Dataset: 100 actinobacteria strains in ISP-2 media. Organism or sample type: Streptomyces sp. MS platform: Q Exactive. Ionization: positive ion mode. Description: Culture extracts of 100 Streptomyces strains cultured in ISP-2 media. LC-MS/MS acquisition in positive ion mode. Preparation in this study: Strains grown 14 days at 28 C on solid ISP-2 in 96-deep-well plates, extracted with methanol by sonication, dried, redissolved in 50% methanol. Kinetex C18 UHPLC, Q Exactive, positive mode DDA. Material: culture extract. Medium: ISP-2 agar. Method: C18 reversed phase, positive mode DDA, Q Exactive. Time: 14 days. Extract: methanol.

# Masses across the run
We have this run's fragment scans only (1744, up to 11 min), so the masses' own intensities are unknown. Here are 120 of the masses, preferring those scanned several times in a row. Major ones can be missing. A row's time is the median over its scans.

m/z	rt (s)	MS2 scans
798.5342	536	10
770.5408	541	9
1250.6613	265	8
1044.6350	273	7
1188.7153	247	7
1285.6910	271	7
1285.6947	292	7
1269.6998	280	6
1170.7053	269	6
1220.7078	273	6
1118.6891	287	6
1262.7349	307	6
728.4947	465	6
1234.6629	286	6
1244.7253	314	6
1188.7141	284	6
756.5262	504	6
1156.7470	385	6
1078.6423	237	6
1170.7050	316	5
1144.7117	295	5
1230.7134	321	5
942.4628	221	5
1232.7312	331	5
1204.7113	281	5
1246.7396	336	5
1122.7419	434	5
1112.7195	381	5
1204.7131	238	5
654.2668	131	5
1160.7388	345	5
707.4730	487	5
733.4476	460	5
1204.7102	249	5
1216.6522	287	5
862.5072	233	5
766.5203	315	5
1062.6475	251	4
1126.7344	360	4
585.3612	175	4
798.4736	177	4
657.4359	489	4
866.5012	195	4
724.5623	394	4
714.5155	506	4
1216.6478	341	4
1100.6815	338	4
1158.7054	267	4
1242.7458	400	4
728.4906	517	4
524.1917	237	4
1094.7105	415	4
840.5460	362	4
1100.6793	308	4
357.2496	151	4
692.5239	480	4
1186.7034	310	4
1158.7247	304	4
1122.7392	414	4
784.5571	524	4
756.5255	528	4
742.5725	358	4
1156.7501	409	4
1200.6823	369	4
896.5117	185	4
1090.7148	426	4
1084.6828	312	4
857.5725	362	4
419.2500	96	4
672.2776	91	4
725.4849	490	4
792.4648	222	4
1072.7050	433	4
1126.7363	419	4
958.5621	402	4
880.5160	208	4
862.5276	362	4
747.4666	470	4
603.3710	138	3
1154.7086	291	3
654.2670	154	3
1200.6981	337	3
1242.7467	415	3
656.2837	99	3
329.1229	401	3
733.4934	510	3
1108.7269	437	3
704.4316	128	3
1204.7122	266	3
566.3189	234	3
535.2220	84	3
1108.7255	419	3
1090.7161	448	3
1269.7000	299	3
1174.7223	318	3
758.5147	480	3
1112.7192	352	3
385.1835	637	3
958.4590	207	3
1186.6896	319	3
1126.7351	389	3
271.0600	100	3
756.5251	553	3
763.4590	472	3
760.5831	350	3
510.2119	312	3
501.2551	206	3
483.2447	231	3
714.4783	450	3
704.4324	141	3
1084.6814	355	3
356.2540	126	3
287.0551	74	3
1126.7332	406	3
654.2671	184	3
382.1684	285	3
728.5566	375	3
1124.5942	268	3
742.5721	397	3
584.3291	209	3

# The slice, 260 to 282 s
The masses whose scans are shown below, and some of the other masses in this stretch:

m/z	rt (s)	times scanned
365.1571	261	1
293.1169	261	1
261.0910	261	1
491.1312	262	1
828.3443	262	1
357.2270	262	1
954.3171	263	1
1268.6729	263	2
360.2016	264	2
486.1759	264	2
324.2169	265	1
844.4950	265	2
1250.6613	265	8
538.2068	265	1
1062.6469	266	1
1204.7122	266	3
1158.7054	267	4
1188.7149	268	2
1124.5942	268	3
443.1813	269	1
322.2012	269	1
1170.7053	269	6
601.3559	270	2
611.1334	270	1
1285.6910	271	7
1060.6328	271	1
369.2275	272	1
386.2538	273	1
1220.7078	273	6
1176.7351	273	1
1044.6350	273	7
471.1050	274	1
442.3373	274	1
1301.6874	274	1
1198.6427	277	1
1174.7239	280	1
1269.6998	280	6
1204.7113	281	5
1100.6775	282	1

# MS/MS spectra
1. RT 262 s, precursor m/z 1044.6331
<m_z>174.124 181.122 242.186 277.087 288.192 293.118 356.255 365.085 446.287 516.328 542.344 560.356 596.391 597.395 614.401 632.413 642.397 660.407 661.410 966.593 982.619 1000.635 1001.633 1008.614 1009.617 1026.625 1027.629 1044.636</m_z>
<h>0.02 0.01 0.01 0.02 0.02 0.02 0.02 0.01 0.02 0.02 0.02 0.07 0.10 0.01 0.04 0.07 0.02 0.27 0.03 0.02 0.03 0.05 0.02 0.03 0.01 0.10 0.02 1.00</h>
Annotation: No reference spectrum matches. Formula: undetermined. Neutral losses: H2O to 1026.625, 2 H2O to 1008.614. By mass alone: 174.124 C7H16N3O2+.

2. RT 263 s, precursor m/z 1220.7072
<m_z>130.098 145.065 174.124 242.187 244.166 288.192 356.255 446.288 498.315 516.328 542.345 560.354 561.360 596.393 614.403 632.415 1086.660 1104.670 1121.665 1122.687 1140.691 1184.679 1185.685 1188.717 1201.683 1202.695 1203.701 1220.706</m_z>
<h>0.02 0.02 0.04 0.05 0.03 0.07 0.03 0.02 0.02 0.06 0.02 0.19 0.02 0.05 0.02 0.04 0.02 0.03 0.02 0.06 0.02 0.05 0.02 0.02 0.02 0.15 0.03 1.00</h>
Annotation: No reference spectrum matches. Formula: undetermined. Neutral losses: H2O to 1202.695. By mass alone: 174.124 C7H16N3O2+, 130.098 C5H12N3O+.

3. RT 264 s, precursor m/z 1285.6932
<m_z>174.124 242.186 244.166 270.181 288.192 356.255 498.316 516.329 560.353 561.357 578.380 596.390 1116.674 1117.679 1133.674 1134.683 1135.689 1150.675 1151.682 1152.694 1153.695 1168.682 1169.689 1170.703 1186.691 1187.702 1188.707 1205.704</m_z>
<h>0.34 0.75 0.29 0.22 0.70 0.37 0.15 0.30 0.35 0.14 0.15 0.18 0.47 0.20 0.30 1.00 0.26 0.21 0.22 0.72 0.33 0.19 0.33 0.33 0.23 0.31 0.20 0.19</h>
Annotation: Tentative composition C63H105N4O21S+.

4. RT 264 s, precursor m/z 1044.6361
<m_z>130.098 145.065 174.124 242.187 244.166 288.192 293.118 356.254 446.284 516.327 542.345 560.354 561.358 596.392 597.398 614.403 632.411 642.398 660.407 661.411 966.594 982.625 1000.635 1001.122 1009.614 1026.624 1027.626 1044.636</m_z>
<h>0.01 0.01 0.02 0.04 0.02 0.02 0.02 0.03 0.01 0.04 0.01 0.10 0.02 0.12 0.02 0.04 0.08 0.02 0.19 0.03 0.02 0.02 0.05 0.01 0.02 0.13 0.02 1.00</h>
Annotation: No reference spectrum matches. Formula: undetermined. Neutral losses: H2O to 1026.624. By mass alone: 130.098 C5H12N3O+.

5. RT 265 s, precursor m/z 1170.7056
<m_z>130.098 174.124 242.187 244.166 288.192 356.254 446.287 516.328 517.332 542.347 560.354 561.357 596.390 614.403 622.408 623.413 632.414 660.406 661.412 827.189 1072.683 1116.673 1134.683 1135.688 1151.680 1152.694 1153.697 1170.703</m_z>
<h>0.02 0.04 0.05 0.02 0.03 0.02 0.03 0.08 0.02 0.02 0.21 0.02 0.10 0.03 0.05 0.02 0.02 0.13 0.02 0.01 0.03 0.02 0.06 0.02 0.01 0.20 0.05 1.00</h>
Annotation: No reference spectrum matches. Formula: undetermined. Neutral losses: H2O to 1152.694, 2 H2O to 1134.683. By mass alone: 174.124 C7H16N3O2+, 130.098 C5H12N3O+.

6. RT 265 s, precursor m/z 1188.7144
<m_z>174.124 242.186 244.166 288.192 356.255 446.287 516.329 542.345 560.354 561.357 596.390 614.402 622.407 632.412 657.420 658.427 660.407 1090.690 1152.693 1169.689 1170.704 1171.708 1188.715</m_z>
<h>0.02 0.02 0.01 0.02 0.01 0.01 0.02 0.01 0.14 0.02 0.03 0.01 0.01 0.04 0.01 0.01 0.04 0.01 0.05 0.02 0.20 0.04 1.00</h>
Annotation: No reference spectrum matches. Formula: undetermined. Neutral losses: H2O to 1170.704, 2 H2O to 1152.693. By mass alone: 174.124 C7H16N3O2+.

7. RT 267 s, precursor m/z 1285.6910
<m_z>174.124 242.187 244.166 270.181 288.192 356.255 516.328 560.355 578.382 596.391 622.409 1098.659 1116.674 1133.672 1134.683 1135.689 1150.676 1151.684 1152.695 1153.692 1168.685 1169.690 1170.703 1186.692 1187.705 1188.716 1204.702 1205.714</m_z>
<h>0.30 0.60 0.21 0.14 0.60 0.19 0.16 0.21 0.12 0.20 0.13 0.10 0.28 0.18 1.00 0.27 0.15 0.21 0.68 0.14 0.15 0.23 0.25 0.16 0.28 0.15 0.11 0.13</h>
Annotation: Tentative composition C63H105N4O21S+.

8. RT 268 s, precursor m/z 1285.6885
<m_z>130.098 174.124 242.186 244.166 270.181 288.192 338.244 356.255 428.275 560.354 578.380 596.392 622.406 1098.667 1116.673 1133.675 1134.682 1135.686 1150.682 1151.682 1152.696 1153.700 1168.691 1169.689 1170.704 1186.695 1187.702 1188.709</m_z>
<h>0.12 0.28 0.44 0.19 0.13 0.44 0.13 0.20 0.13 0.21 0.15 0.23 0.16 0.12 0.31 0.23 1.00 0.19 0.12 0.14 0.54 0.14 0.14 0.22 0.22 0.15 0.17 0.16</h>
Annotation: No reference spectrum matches. Formula: undetermined. By mass alone: 174.124 C7H16N3O2+, 130.098 C5H12N3O+.

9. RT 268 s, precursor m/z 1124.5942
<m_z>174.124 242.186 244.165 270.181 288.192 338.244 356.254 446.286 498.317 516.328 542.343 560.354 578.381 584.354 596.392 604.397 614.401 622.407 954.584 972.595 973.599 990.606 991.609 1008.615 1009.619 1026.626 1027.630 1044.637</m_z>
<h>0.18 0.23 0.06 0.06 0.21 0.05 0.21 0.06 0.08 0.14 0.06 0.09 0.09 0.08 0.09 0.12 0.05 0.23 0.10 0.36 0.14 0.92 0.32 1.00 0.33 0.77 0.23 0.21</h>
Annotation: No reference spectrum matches. Formula: undetermined. Neutral losses: SO3 to 1044.637. By mass alone: 174.124 C7H16N3O2+.

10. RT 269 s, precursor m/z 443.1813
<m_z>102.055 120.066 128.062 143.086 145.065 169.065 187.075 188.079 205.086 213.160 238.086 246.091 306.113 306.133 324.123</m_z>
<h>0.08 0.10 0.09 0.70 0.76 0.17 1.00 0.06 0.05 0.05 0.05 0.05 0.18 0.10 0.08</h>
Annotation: Tentative composition C23H27N2O7+.

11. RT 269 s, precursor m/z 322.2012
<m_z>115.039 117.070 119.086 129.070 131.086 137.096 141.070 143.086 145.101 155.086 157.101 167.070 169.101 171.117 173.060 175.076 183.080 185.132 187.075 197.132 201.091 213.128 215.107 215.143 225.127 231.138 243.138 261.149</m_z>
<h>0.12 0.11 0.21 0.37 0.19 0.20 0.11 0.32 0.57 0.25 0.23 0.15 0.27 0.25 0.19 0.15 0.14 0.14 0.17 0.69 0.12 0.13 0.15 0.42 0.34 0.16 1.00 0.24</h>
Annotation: The ion is C18H28NO4+.

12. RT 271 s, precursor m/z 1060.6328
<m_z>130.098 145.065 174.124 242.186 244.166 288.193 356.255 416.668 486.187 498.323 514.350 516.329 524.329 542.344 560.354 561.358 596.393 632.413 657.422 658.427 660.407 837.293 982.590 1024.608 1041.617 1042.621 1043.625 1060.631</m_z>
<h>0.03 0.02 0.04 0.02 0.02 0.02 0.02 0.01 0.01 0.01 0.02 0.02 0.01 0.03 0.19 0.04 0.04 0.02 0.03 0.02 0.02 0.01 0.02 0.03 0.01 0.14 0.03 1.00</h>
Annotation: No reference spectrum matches. Formula: undetermined. Neutral losses: H2O to 1042.621. By mass alone: 130.098 C5H12N3O+.

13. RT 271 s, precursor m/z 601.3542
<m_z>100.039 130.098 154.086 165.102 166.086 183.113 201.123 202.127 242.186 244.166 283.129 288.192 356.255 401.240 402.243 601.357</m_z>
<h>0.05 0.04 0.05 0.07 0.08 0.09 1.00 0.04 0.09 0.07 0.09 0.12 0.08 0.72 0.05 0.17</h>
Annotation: [M+H]+ of C27H48N6O9. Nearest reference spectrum deferrioxamine E, O=C1CCC(=O)N(O)CCCCCNC(=O)CCC(=O)N(O)CCCCCNC(=O)CCC(=O)N(O)CCCCCN1; the fit is partial, so an isomer is as likely. Belongs to Phenylpropanoids and polyketides / Macrolactams.

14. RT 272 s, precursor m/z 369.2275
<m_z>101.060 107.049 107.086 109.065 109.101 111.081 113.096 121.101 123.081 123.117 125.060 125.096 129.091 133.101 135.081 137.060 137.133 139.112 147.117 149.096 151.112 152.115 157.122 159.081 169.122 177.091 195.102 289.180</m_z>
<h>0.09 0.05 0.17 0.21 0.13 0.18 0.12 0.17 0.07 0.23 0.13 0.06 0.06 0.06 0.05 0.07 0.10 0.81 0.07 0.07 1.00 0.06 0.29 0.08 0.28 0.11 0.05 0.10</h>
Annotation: Ion C20H33O6+, likely [M+H]+ of C20H32O6; structure open.

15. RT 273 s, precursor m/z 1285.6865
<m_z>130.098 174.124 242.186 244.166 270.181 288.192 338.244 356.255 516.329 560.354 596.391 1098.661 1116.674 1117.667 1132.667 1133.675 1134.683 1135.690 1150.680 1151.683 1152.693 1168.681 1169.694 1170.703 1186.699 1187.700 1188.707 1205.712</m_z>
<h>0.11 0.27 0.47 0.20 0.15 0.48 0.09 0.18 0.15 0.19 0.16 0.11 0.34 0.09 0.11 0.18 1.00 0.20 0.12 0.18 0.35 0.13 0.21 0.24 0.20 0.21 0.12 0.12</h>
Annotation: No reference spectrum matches. Formula: undetermined. By mass alone: 174.124 C7H16N3O2+, 130.098 C5H12N3O+.

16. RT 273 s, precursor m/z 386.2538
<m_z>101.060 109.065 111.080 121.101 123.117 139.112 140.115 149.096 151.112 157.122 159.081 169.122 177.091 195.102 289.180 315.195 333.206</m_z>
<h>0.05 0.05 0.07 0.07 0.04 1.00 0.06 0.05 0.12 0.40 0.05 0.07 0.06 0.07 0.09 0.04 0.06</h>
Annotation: Appears at about the same time as scan 14, and the two masses fit one molecule, C20H32O6, as [M+H]+ there and [M+NH4]+ here. So this ion is probably C20H36NO6+.

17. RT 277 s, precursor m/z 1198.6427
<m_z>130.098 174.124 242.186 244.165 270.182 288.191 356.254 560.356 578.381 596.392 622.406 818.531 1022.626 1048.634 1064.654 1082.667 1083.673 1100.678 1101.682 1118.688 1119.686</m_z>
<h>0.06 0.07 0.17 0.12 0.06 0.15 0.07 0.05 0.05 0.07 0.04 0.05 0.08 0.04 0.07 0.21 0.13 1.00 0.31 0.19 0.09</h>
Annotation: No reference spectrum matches. Formula: undetermined. Neutral losses: SO3 to 1118.688. By mass alone: 174.124 C7H16N3O2+, 130.098 C5H12N3O+.

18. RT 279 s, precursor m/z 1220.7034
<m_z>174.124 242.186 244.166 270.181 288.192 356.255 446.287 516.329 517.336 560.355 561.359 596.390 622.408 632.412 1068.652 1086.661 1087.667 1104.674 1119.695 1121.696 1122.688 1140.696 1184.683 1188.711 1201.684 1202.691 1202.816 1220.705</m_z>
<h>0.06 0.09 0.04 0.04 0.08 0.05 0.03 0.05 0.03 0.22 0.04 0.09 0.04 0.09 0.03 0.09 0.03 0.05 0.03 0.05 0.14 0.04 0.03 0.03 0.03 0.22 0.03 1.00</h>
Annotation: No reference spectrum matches. Formula: undetermined. Neutral losses: H2O to 1202.691, 2 H2O to 1184.683.

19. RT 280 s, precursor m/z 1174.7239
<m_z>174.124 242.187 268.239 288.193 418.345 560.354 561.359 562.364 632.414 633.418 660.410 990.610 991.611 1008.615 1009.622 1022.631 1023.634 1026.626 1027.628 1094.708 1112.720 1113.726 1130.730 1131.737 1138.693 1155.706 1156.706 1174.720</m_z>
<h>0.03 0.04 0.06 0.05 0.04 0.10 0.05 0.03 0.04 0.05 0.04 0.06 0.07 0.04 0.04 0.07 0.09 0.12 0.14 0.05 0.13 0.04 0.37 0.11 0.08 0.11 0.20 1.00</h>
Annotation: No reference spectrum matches. Formula: undetermined. By mass alone: 174.124 C7H16N3O2+.

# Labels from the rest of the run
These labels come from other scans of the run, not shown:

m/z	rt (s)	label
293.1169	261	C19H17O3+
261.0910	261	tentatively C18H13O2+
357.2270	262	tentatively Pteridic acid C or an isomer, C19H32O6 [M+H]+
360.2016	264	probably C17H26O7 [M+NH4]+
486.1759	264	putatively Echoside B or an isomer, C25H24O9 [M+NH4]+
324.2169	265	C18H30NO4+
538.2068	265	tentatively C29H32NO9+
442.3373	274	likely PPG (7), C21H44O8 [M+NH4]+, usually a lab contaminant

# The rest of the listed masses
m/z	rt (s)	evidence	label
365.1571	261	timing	probably [M+Na]+ of the molecule that gives 360.2016 (C17H26O7)
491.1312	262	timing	probably [M+Na]+ of the molecule that gives 486.1759 (putatively Echoside B or an isomer)
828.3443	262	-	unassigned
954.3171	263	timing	probably [2M+NH4]+ of the molecule that gives 486.1759 (putatively Echoside B or an isomer)
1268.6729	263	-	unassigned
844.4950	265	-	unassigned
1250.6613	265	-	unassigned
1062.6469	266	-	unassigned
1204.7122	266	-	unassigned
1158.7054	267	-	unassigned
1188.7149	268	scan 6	unassigned
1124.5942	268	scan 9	unassigned
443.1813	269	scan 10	tentatively C23H27N2O7+
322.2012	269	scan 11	C18H28NO4+
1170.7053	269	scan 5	unassigned
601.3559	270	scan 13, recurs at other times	tentatively deferrioxamine E or an isomer, C27H48N6O9 [M+H]+ (perhaps background, or a peak's tail)
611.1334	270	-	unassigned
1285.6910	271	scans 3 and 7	tentatively C63H105N4O21S+
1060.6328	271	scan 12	unassigned
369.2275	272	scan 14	probably C20H32O6 [M+H]+
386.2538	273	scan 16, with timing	probably [M+NH4]+ of the molecule that gives 369.2275 (C20H32O6)
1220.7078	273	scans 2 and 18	unassigned
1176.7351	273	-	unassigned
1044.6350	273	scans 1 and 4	unassigned
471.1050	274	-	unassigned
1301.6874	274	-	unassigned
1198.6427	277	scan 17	unassigned
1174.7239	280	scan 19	unassigned
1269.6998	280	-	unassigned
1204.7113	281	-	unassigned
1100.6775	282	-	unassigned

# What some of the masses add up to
- At 264 s, 2 masses probably come from one molecule, C17H26O7: 360.2016 [M+NH4]+ and 365.1571 [M+Na]+.
- At 264 s, 3 masses probably come from one molecule, putatively Echoside B or an isomer (C25H24O9): 486.1759 [M+NH4]+, 491.1312 [M+Na]+ and 954.3171 [2M+NH4]+.
- At 272 s, 2 masses probably come from one molecule, C20H32O6: 369.2275 [M+H]+ and 386.2538 [M+NH4]+.